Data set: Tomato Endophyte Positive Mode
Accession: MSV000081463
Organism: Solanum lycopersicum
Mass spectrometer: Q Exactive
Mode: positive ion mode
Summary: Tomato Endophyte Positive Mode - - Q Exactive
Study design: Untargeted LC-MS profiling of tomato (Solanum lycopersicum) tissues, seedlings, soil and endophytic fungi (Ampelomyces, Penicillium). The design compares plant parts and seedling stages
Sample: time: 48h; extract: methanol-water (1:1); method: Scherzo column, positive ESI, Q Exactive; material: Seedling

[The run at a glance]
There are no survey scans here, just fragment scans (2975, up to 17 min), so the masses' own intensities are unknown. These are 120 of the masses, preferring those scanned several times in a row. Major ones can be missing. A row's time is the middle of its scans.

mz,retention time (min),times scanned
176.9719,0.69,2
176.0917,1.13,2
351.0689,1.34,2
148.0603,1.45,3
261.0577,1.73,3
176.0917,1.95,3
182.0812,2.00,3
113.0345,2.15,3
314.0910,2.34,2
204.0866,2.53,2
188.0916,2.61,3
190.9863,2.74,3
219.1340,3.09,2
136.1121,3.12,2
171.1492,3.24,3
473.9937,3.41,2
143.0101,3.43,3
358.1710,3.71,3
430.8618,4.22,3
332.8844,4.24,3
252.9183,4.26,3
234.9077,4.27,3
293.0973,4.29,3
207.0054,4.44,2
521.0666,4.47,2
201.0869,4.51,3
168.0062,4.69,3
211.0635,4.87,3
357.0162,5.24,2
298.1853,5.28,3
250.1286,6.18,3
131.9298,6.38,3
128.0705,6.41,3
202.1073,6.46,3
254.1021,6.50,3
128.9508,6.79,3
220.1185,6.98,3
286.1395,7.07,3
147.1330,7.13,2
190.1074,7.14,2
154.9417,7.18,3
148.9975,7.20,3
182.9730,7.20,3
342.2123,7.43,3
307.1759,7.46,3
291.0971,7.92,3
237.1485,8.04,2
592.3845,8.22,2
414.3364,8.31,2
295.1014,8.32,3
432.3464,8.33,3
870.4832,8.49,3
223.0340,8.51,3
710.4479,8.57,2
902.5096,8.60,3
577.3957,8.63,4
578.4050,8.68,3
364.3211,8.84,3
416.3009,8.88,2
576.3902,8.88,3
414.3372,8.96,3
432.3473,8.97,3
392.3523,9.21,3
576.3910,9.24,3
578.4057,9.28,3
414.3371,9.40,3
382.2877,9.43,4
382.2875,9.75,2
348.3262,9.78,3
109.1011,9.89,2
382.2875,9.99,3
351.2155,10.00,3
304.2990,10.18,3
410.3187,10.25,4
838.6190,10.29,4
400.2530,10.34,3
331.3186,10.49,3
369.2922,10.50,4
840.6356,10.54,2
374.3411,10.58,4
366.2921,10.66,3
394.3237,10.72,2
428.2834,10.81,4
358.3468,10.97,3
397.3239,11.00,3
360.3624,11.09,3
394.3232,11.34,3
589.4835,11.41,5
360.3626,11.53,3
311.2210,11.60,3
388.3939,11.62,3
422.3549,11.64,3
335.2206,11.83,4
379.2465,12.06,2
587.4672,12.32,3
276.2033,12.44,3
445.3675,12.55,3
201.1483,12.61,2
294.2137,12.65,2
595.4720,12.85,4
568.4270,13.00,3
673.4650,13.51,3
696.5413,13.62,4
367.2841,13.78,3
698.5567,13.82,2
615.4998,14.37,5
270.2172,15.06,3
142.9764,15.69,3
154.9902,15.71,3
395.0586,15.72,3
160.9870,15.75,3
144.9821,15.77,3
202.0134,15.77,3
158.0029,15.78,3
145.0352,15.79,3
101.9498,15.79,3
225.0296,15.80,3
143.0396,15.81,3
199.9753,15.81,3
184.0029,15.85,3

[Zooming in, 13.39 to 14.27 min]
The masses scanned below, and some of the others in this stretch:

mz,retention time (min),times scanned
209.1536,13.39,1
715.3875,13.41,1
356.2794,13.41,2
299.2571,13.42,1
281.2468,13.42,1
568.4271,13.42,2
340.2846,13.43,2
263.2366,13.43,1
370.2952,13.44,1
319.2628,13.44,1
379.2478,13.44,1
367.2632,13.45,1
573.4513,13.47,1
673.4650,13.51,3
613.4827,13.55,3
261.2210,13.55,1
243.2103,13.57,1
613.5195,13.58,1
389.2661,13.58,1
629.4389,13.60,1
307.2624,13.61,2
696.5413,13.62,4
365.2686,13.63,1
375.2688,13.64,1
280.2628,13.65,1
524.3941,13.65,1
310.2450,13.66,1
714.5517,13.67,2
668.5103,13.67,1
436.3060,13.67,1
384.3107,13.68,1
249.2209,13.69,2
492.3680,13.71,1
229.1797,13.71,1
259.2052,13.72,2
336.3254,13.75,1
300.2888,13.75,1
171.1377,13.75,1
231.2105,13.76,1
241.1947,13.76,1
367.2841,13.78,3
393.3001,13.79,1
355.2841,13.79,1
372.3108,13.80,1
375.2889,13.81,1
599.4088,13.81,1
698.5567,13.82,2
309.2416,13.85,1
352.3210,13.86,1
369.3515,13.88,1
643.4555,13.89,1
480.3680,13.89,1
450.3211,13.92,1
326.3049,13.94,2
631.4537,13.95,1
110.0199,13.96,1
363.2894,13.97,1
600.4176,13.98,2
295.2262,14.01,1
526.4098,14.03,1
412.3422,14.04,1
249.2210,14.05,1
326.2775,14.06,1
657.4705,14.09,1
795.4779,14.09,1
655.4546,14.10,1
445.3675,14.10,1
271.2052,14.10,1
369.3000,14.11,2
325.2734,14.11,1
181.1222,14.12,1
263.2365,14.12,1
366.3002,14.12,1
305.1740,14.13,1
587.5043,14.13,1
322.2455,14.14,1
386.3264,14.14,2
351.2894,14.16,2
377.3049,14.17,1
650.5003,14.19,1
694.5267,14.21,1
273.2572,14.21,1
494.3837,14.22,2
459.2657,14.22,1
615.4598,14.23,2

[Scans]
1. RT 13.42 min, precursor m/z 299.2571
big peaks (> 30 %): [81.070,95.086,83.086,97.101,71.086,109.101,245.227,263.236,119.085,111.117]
The ion is C18H35O3+. Estimated probability 1.00.
Peaks: 71.086 C5H11+; 81.070 C6H9+; 83.086 C6H11+; 95.086 C7H11+; 97.101 C7H13+; 109.101 C8H13+; 111.117 C8H15+; 119.085 C9H11+; 245.227 C18H29+ (loss of 3 H2O); 263.236 C18H31O+ (loss of 2 H2O)

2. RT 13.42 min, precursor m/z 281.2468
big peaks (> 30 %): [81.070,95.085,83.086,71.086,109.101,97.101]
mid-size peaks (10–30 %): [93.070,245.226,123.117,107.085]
The ion is C18H33O2+. Estimated probability 1.00. Likely class: Fatty Acyls.
Peaks: 71.086 C5H11+; 81.070 C6H9+; 83.086 C6H11+; 93.070 C7H9+; 95.085 C7H11+; 97.101 C7H13+; 107.085 C8H11+; 109.101 C8H13+; 123.117 C9H15+; 245.226 C18H29+ (loss of 2 H2O)

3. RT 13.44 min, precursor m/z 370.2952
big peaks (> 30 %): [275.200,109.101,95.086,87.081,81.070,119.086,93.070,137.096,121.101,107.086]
The ion is C21H40NO4+. Estimated probability 0.99.
Peaks: 81.070 C6H9+; 87.081 C5H11O+; 93.070 C7H9+; 95.086 C7H11+; 107.086 C8H11+; 109.101 C8H13+; 119.086 C9H11+; 121.101 C9H13+; 137.096 C9H13O+; 275.200 C18H27O2+

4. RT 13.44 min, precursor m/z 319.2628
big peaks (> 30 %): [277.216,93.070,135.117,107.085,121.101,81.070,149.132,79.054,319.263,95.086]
The ion is C21H35O2+. Estimated probability 0.98.
Peaks: 79.054 C6H7+; 81.070 C6H9+; 93.070 C7H9+; 95.086 C7H11+; 107.085 C8H11+; 121.101 C9H13+; 135.117 C10H15+; 149.132 C11H17+; 277.216 C18H29O2+ (loss of C3H6); 319.263 C21H35O2+ precursor

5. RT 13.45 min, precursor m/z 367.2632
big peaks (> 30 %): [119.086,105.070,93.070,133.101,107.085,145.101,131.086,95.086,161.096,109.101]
The ion is C25H35O2+. Estimated probability 0.99. Likely class: Prenol lipids.
Peaks: 93.070 C7H9+; 95.086 C7H11+; 105.070 C8H9+; 107.085 C8H11+; 109.101 C8H13+; 119.086 C9H11+; 131.086 C10H11+; 133.101 C10H13+; 145.101 C11H13+; 161.096 C11H13O+
Structure candidates, most likely first: CC(C=O)=CC=CC=C(C)C=CC=C(C)C=CC1C(C)=CC(O)CC1(C)C as [M+H]+, p=0.19; CC(C=O)=CC=CC=C(C)C=CC=C(C)C=CC1(O)C(C)(C)CCCC1(C)O as [M+H-H2O]+, p=0.08; not listed, p=0.73

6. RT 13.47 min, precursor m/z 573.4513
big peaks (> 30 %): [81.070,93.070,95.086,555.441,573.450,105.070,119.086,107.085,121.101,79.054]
Tentative composition C36H61O5+. Estimated probability 0.82.
Peaks: 79.054 C6H7+; 81.070 C6H9+; 93.070 C7H9+; 95.086 C7H11+; 105.070 C8H9+; 107.085 C8H11+; 119.086 C9H11+; 121.101 C9H13+; 555.441 C36H59O4+ (loss of H2O); 573.450 C36H61O5+ precursor

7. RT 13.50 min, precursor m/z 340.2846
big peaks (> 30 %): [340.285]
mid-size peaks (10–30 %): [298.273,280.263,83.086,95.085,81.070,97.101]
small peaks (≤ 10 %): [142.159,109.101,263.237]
Tentative composition C20H38NO3+. Estimated probability 0.79.
Peaks: 81.070 C6H9+; 83.086 C6H11+; 95.085 C7H11+; 97.101 C7H13+; 109.101 C8H13+; 142.159 C9H20N+; 263.237 C18H31O+ (loss of C2H7NO2); 280.263 C18H34NO+ (loss of C2H4O2); 298.273 C18H36NO2+ (loss of C2H2O); 340.285 C20H38NO3+ precursor

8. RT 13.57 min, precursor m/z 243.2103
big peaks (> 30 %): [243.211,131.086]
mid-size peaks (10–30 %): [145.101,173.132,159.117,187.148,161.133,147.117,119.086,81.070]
The ion is C18H27+. Estimated probability 1.00.
Peaks: 81.070 C6H9+; 119.086 C9H11+; 131.086 C10H11+; 145.101 C11H13+ (loss of C7H14); 147.117 C11H15+ (loss of C7H12); 159.117 C12H15+ (loss of C6H12); 161.133 C12H17+ (loss of C6H10); 173.132 C13H17+ (loss of C5H10); 187.148 C14H19+ (loss of C4H8); 243.211 C18H27+ precursor
Structure candidates for C18H28O [M+H-H2O]+, most likely first: CCC=CCC=CCC=CC=CC(O)CC=CCC (in silico), p=0.04; CCC=CCC=CC=CC(O)CC=CCC=CCC (in silico), p=0.03; CCC=CCC=CCC=CCC=CC=CC(O)CC (in silico), p=0.03; not listed, p=0.90

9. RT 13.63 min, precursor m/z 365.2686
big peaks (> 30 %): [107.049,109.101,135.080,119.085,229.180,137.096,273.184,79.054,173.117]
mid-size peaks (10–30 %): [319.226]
The ion is C22H37O4+. Estimated probability 0.92.
Peaks: 79.054 C6H7+; 107.049 C7H7O+; 109.101 C8H13+; 119.085 C9H11+; 135.080 C9H11O+; 137.096 C9H13O+; 173.117 C9H17O3+; 229.180 C13H25O3+; 319.226 C20H31O3+ (loss of C2H6O)

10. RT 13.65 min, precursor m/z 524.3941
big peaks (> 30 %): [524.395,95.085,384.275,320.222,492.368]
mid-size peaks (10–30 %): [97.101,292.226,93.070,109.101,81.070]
The ion is C30H54NO6+. Estimated probability 0.93.
Peaks: 81.070 C6H9+; 93.070 C7H9+; 95.085 C7H11+; 97.101 C7H13+; 109.101 C8H13+; 292.226 C18H30NO2+; 320.222 C19H30NO3+; 384.275 C21H38NO5+; 492.368 C29H50NO5+ (loss of CH4O); 524.395 C30H54NO6+ precursor

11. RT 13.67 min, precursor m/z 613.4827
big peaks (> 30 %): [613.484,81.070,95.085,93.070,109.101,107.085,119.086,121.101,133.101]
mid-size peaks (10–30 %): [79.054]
Ion C39H65O5+, likely [M+H]+ of C39H64O5; structure open. Estimated probability 0.95. Likely class: Glycerolipids.
Peaks: 79.054 C6H7+; 81.070 C6H9+; 93.070 C7H9+; 95.085 C7H11+; 107.085 C8H11+; 109.101 C8H13+; 119.086 C9H11+; 121.101 C9H13+; 133.101 C10H13+; 613.484 C39H65O5+ precursor

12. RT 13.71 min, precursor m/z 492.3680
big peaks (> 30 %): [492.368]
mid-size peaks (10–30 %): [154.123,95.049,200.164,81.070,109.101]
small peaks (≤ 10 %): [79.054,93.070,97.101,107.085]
Tentative composition C29H50NO5+. Estimated probability 0.74.
Peaks: 79.054 C6H7+; 81.070 C6H9+; 93.070 C7H9+; 95.049 C6H7O+; 97.101 C7H13+; 107.085 C8H11+; 109.101 C8H13+; 154.123 C9H16NO+; 200.164 C11H22NO2+; 492.368 C29H50NO5+ precursor

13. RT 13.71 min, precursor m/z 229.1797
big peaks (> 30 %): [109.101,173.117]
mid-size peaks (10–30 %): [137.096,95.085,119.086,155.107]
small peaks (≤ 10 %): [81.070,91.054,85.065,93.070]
Ion C13H25O3+, likely [M+H]+ of C13H24O3; structure open. Estimated probability 0.93. Likely class: Fatty Acyls.
Peaks: 81.070 C6H9+; 85.065 C5H9O+; 91.054 C7H7+; 93.070 C7H9+; 95.085 C7H11+; 109.101 C8H13+; 119.086 C9H11+; 155.107 C9H15O2+ (loss of C4H10O); 173.117 C9H17O3+ (loss of C4H8)
Structure candidates for C13H24O3 [M+H]+, most likely first: butyl 9-oxononanoate, CCCCOC(=O)CCCCCCCC=O, p=0.15; butyl 8-oxononanoate, CCCCOC(=O)CCCCCCC(C)=O, p=0.05; not listed, p=0.80

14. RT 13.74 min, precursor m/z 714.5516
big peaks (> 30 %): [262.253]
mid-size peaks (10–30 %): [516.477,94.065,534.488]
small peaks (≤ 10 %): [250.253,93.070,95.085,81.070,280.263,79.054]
Tentatively the lipid HexCer 34:2;O3 (C40H75NO9, [M+H]+). Estimated probability 0.62.
Peaks: 79.054 C6H7+; 81.070 C6H9+; 93.070 C7H9+; 94.065 C6H8N+; 95.085 C7H11+; 250.253 C17H32N+; 262.253 C18H32N+; 280.263 C18H34NO+; 516.477 C34H62NO2+; 534.488 C34H64NO3+

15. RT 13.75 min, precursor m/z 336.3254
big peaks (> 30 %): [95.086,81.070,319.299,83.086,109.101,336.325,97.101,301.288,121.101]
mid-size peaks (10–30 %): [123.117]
Ion C22H42NO+, likely [M+H]+ of C22H41NO; structure open. Estimated probability 0.95.
Peaks: 81.070 C6H9+; 83.086 C6H11+; 95.086 C7H11+; 97.101 C7H13+; 109.101 C8H13+; 121.101 C9H13+; 123.117 C9H15+; 301.288 C22H37+ (loss of H2O + NH3); 319.299 C22H39O+ (loss of NH3); 336.325 C22H42NO+ precursor

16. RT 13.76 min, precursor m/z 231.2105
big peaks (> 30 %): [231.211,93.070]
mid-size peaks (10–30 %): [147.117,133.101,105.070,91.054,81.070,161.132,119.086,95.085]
The ion is C17H27+. Estimated probability 1.00.
Peaks: 81.070 C6H9+; 91.054 C7H7+; 93.070 C7H9+; 95.085 C7H11+; 105.070 C8H9+; 119.086 C9H11+; 133.101 C10H13+ (loss of C7H14); 147.117 C11H15+ (loss of C6H12); 161.132 C12H17+ (loss of C5H10); 231.211 C17H27+ precursor

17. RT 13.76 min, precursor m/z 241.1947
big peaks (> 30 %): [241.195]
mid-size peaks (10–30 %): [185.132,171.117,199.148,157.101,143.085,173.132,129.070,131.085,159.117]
The ion is C18H25+. Estimated probability 1.00.
Peaks: 129.070 C10H9+; 131.085 C10H11+; 143.085 C11H11+ (loss of C7H14); 157.101 C12H13+ (loss of C6H12); 159.117 C12H15+ (loss of C6H10); 171.117 C13H15+ (loss of C5H10); 173.132 C13H17+ (loss of C5H8); 185.132 C14H17+ (loss of C4H8); 199.148 C15H19+ (loss of C3H6); 241.195 C18H25+ precursor

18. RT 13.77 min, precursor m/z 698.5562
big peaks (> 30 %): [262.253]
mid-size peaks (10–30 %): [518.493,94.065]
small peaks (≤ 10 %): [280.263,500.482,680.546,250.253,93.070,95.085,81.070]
Ion C40H76NO8+, likely [M+H]+ of C40H75NO8; structure open. Estimated probability 0.99. Likely class: Sphingolipids.
Peaks: 81.070 C6H9+; 93.070 C7H9+; 94.065 C6H8N+; 95.085 C7H11+; 250.253 C17H32N+; 262.253 C18H32N+; 280.263 C18H34NO+; 500.482 C34H62NO+; 518.493 C34H64NO2+; 680.546 C40H74NO7+ (loss of H2O)

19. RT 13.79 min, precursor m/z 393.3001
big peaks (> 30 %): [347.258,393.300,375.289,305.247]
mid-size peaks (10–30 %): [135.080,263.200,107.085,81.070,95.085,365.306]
Tentative composition C24H41O4+. Estimated probability 0.86.
Peaks: 81.070 C6H9+; 95.085 C7H11+; 107.085 C8H11+; 135.080 C9H11O+; 263.200 C17H27O2+; 305.247 C20H33O2+ (loss of C4H8O2); 347.258 C22H35O3+ (loss of C2H6O); 365.306 C23H41O3+ (loss of CO); 375.289 C24H39O3+ (loss of H2O); 393.300 C24H41O4+ precursor

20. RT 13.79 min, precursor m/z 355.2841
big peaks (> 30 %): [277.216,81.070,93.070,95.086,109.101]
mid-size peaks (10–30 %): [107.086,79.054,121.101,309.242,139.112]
Ion C21H39O4+, likely [M+H]+ of C21H38O4; structure open. Estimated probability 0.91. Likely class: Fatty Acyls.
Peaks: 79.054 C6H7+; 81.070 C6H9+; 93.070 C7H9+; 95.086 C7H11+; 107.086 C8H11+; 109.101 C8H13+; 121.101 C9H13+; 139.112 C9H15O+; 277.216 C18H29O2+; 309.242 C19H33O3+ (loss of C2H6O)

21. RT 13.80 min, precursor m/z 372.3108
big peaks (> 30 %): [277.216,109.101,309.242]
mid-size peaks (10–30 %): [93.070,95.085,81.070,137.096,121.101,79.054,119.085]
Comes out with scan 20, and together they fit one molecule, C21H38O4, as [M+H]+ there and [M+NH4]+ here. So this ion is probably C21H42NO4+.
Peaks: 79.054 C6H7+; 81.070 C6H9+; 93.070 C7H9+; 95.085 C7H11+; 109.101 C8H13+; 119.085 C9H11+; 121.101 C9H13+; 137.096 C9H13O+; 277.216 C18H29O2+; 309.242 C19H33O3+

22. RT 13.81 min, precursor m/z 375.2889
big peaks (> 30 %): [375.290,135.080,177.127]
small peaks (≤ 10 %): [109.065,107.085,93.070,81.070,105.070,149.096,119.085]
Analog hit: 5-(1,2,4a,5-tetramethyl-7-oxo-3,4,8,8a-tetrahydro-2H-naphthalen-1-yl)-3-methylpentanoic acid | CC1=CC(=O)CC2C1(C)CCC(C)C2(C)CCC(C)CC(=O)O | [M+H]+ | delta +54.0470 | +C4H6. So [M+H]+ of C24H38O3. Treat the relationship as a lead only.
Peaks: 81.070 C6H9+; 93.070 C7H9+; 105.070 C8H9+; 107.085 C8H11+; 109.065 C7H9O+; 119.085 C9H11+; 135.080 C9H11O+; 149.096 C10H13O+; 177.127 C12H17O+; 375.290 C24H39O3+ precursor

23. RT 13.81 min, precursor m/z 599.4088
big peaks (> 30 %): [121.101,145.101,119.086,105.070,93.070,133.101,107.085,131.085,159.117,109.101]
The ion is C40H55O4+. Estimated probability 0.94. Likely class: Prenol lipids.
Peaks: 93.070 C7H9+; 105.070 C8H9+; 107.085 C8H11+; 109.101 C8H13+; 119.086 C9H11+; 121.101 C9H13+; 131.085 C10H11+; 133.101 C10H13+; 145.101 C11H13+; 159.117 C12H15+

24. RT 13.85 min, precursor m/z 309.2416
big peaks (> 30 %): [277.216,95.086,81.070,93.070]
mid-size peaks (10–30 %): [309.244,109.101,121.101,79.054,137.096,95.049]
The ion is C19H33O3+. Estimated probability 1.00. Likely class: Fatty Acyls.
Peaks: 79.054 C6H7+; 81.070 C6H9+; 93.070 C7H9+; 95.049 C6H7O+; 95.086 C7H11+; 109.101 C8H13+; 121.101 C9H13+; 137.096 C9H13O+; 277.216 C18H29O2+ (loss of CH4O); 309.244 C19H33O3+ precursor

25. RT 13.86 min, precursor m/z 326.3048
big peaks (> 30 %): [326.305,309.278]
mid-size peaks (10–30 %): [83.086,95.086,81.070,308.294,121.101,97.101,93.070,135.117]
Tentatively the lipid NAE 18:1 (C20H39NO2, [M+H]+). Estimated probability 0.53.
Peaks: 81.070 C6H9+; 83.086 C6H11+; 93.070 C7H9+; 95.086 C7H11+; 97.101 C7H13+; 121.101 C9H13+; 135.117 C10H15+; 308.294 C20H38NO+ (loss of H2O); 309.278 C20H37O2+ (loss of NH3); 326.305 C20H40NO2+ precursor

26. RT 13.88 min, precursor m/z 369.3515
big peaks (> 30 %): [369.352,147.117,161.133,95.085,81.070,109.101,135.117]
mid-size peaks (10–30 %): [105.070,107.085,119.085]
The ion is C27H45+. Estimated probability 1.00. Likely class: Steroids and steroid derivatives.
Peaks: 81.070 C6H9+; 95.085 C7H11+; 105.070 C8H9+; 107.085 C8H11+; 109.101 C8H13+; 119.085 C9H11+; 135.117 C10H15+; 147.117 C11H15+; 161.133 C12H17+; 369.352 C27H45+ precursor

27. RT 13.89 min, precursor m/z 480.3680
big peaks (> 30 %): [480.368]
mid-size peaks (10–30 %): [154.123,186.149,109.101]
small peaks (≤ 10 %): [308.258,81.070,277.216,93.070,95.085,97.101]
C28H50NO5+ fits the precursor's mass; [M+H]+ of C28H49NO5. Structure not assigned.
Peaks: 81.070 C6H9+; 93.070 C7H9+; 95.085 C7H11+; 97.101 C7H13+; 109.101 C8H13+; 154.123 C9H16NO+; 186.149 C10H20NO2+; 277.216 C18H29O2+; 308.258 C19H34NO2+; 480.368 C28H50NO5+ precursor

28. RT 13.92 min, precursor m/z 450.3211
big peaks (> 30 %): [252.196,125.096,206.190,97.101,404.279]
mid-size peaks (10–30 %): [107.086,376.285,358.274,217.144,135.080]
The ion is C26H44NO5+. Estimated probability 1.00.
Peaks: 97.101 C7H13+; 107.086 C8H11+; 125.096 C8H13O+; 135.080 C9H11O+; 206.190 C14H24N+; 217.144 C11H21O4+; 252.196 C15H26NO2+; 358.274 C23H36NO2+ (loss of C3H8O3); 376.285 C23H38NO3+ (loss of C3H6O2); 404.279 C24H38NO4+ (loss of C2H6O)

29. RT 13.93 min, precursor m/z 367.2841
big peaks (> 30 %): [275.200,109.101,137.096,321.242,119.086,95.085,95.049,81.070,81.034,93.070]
Ion C22H39O4+, likely [M+H]+ of C22H38O4; structure open. Estimated probability 0.74.
Peaks: 81.034 C5H5O+; 81.070 C6H9+; 93.070 C7H9+; 95.049 C6H7O+; 95.085 C7H11+; 109.101 C8H13+; 119.086 C9H11+; 137.096 C9H13O+; 321.242 C20H33O3+ (loss of C2H6O)

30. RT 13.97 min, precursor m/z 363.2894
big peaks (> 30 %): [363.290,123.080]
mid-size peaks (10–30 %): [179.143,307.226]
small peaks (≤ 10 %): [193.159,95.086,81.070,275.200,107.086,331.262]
Tentative composition C23H39O3+. Estimated probability 0.89.
Peaks: 81.070 C6H9+; 95.086 C7H11+; 107.086 C8H11+; 123.080 C8H11O+; 179.143 C12H19O+; 193.159 C13H21O+; 275.200 C18H27O2+ (loss of C5H12O); 307.226 C19H31O3+ (loss of C4H8); 331.262 C22H35O2+ (loss of CH4O); 363.290 C23H39O3+ precursor
Structure candidates for C23H38O3 [M+H]+, most likely first: methyl 11-(3,4-dimethyl-5-pentylfuran-2-yl)undec-10-enoate, CCCCCc1oc(C=CCCCCCCCCC(=O)OC)c(C)c1C, p=0.16; not listed, p=0.84

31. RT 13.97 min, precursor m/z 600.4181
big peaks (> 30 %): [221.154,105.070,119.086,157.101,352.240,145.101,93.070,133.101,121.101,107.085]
By mass alone: 157.101 C12H13+, 145.101 C11H13+, 133.101 C10H13+, 121.101 C9H13+, 119.086 C9H11+, 107.085 C8H11+, 105.070 C8H9+, 93.070 C7H9+. Ranked ion formulas (unconfirmed): C36H59NO4P+ 0.11. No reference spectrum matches.

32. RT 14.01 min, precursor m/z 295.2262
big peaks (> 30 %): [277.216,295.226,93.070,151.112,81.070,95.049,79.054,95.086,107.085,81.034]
Tentatively the lipid FA 18:3;O (C18H30O3, [M+H]+). Estimated probability 0.55.
Peaks: 79.054 C6H7+; 81.034 C5H5O+; 81.070 C6H9+; 93.070 C7H9+; 95.049 C6H7O+; 95.086 C7H11+; 107.085 C8H11+; 151.112 C10H15O+; 277.216 C18H29O2+ (loss of H2O); 295.226 C18H31O3+ precursor

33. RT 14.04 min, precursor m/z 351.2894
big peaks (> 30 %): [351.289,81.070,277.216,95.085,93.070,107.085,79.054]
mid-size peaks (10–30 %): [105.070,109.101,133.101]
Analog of FA 18:3;O; mass difference +56.0626, +C4H8. Formula C22H38O3, [M+H]+. Suggests C4H8 more (longer chain). The link is tentative.
Peaks: 79.054 C6H7+; 81.070 C6H9+; 93.070 C7H9+; 95.085 C7H11+; 105.070 C8H9+; 107.085 C8H11+; 109.101 C8H13+; 133.101 C10H13+; 277.216 C18H29O2+ (loss of C4H10O); 351.289 C22H39O3+ precursor

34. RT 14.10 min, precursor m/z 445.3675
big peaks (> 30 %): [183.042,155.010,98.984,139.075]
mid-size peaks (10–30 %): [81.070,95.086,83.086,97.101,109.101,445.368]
Tentative composition C29H49O3+. Another ion of the same compound would help confirm this. Much of the strong signal is not assigned to this ion.

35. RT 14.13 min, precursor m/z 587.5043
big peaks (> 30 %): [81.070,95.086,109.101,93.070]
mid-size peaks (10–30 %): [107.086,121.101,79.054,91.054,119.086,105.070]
Tentative composition C38H67O4+.
Peaks: 79.054 C6H7+; 81.070 C6H9+; 91.054 C7H7+; 93.070 C7H9+; 95.086 C7H11+; 105.070 C8H9+; 107.086 C8H11+; 109.101 C8H13+; 119.086 C9H11+; 121.101 C9H13+

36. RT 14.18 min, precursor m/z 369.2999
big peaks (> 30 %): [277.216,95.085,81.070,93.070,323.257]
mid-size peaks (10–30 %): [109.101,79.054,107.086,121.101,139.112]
Tentative composition C22H41O4+. This scan alone may not settle the call. Estimated probability 0.76.
Peaks: 79.054 C6H7+; 81.070 C6H9+; 93.070 C7H9+; 95.085 C7H11+; 107.086 C8H11+; 109.101 C8H13+; 121.101 C9H13+; 139.112 C9H15O+; 323.257 C20H35O3+ (loss of C2H6O)
Structure candidates for C22H40O4 [M+H]+, most likely first: diethyl (Z)-octadec-9-enedioate, CCOC(=O)CCCCCCCC=CCCCCCCCC(=O)OCC, p=0.25; not listed, p=0.75

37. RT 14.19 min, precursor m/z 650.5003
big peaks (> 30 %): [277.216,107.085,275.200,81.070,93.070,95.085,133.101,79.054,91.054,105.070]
By mass alone: 133.101 C10H13+, 107.085 C8H11+, 105.070 C8H9+, 95.085 C7H11+, 93.070 C7H9+, 91.054 C7H7+, 81.070 C6H9+, 79.054 C6H7+. Often a marker: 91.054 (benzyl or tropylium); isomers are possible. Ranked ion formulas (unconfirmed): C38H68NO7+ 0.41. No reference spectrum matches.

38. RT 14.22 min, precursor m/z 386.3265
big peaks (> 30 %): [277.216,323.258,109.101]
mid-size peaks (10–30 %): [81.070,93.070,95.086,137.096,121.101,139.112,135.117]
Ranked ion formulas (unconfirmed): C22H44NO4+ 0.80. If C22H44NO4+: peaks explained: 323.258 C20H35O3+, 139.112 C9H15O+, 137.096 C9H13O+, 135.117 C10H15+, 121.101 C9H13+, 109.101 C8H13+, 95.086 C7H11+, 93.070 C7H9+, 81.070 C6H9+. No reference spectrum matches. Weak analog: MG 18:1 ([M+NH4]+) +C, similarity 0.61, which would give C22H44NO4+.

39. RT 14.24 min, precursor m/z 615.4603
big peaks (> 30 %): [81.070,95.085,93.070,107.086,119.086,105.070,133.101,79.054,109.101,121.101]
Ranked ion formulas (unconfirmed): C38H63O6+ 0.67. Top candidate: [M+H]+ of C38H62O6. If C38H63O6+: assigned product ions: 133.101 C10H13+, 121.101 C9H13+, 119.086 C9H11+, 109.101 C8H13+, 107.086 C8H11+, 105.070 C8H9+, 95.085 C7H11+, 93.070 C7H9+, 81.070 C6H9+, 79.054 C6H7+. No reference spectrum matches.

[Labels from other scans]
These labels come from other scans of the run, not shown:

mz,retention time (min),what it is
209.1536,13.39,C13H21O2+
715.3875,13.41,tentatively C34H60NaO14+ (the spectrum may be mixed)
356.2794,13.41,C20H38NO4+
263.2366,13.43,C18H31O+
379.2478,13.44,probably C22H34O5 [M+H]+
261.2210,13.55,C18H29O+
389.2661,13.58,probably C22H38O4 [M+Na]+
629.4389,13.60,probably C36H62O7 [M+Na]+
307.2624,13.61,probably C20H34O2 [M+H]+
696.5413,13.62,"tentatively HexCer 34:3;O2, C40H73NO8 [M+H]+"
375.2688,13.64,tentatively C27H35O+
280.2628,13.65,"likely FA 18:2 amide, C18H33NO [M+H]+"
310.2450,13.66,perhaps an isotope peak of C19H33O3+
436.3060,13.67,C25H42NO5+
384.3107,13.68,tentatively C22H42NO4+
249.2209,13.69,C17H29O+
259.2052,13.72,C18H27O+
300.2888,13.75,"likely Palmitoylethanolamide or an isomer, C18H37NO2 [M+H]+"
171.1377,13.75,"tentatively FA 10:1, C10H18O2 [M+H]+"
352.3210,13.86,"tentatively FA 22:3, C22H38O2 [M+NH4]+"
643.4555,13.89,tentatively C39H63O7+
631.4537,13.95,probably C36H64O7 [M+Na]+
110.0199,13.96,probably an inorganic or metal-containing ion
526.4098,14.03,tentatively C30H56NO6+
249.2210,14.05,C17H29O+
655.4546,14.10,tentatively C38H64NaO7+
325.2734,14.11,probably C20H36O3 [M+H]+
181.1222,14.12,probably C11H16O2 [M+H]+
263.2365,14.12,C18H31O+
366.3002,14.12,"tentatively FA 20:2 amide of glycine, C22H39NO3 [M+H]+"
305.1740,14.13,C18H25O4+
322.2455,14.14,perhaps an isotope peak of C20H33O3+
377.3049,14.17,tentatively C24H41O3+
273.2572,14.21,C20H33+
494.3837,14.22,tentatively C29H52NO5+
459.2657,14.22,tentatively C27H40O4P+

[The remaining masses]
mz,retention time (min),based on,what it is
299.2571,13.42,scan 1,C18H35O3+
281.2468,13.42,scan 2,C18H33O2+
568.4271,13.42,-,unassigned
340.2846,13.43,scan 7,tentatively C20H38NO3+
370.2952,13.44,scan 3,C21H40NO4+
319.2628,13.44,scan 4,C21H35O2+
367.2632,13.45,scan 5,C25H35O2+
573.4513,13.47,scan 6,tentatively C36H61O5+
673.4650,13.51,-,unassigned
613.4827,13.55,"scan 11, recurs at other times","probably C39H64O5 [M+H]+ (perhaps background, or a peak's tail)"
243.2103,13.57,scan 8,C18H27+
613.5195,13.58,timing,probably [2M+H]+ of the molecule that gives 307.2624 (C20H34O2)
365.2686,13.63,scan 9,C22H37O4+
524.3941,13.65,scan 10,C30H54NO6+
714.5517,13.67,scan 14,"tentatively HexCer 34:2;O3, C40H75NO9 [M+H]+"
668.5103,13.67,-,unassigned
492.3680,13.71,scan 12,tentatively C29H50NO5+
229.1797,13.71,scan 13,probably C13H24O3 [M+H]+
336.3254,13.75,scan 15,probably C22H41NO [M+H]+
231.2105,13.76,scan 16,C17H27+
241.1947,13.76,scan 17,C18H25+
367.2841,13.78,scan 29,probably C22H38O4 [M+H]+
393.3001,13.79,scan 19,tentatively C24H41O4+
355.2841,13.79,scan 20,probably C21H38O4 [M+H]+
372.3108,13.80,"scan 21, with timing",probably [M+NH4]+ of the molecule that gives 355.2841 (C21H38O4)
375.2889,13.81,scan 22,probably C24H38O3 [M+H]+
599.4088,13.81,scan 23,C40H55O4+
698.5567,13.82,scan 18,probably C40H75NO8 [M+H]+
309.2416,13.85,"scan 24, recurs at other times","C19H33O3+ (perhaps background, or a peak's tail)"
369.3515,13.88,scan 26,C27H45+
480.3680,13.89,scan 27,probably C28H49NO5 [M+H]+
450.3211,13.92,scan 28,C26H44NO5+
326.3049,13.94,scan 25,"tentatively NAE 18:1, C20H39NO2 [M+H]+"
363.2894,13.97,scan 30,tentatively C23H39O3+
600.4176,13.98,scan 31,unassigned
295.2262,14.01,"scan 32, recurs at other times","tentatively FA 18:3;O, C18H30O3 [M+H]+ (perhaps background, or a peak's tail)"
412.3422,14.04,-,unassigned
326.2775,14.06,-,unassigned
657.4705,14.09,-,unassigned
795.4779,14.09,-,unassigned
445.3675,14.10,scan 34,tentatively C29H49O3+ (the spectrum may be mixed)
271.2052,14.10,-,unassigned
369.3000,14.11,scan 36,tentatively C22H41O4+
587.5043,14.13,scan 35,tentatively C38H67O4+
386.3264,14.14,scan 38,unassigned
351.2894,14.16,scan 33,probably C22H38O3 [M+H]+
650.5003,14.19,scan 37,unassigned
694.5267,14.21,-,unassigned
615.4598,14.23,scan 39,unassigned

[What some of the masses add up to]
- At 13.61 min, 2 masses probably come from one molecule, C20H34O2: 307.2624 [M+H]+ and 613.5195 [2M+H]+.
- At 13.79 min, 2 masses probably come from one molecule, C21H38O4: 355.2841 [M+H]+ and 372.3108 [M+NH4]+.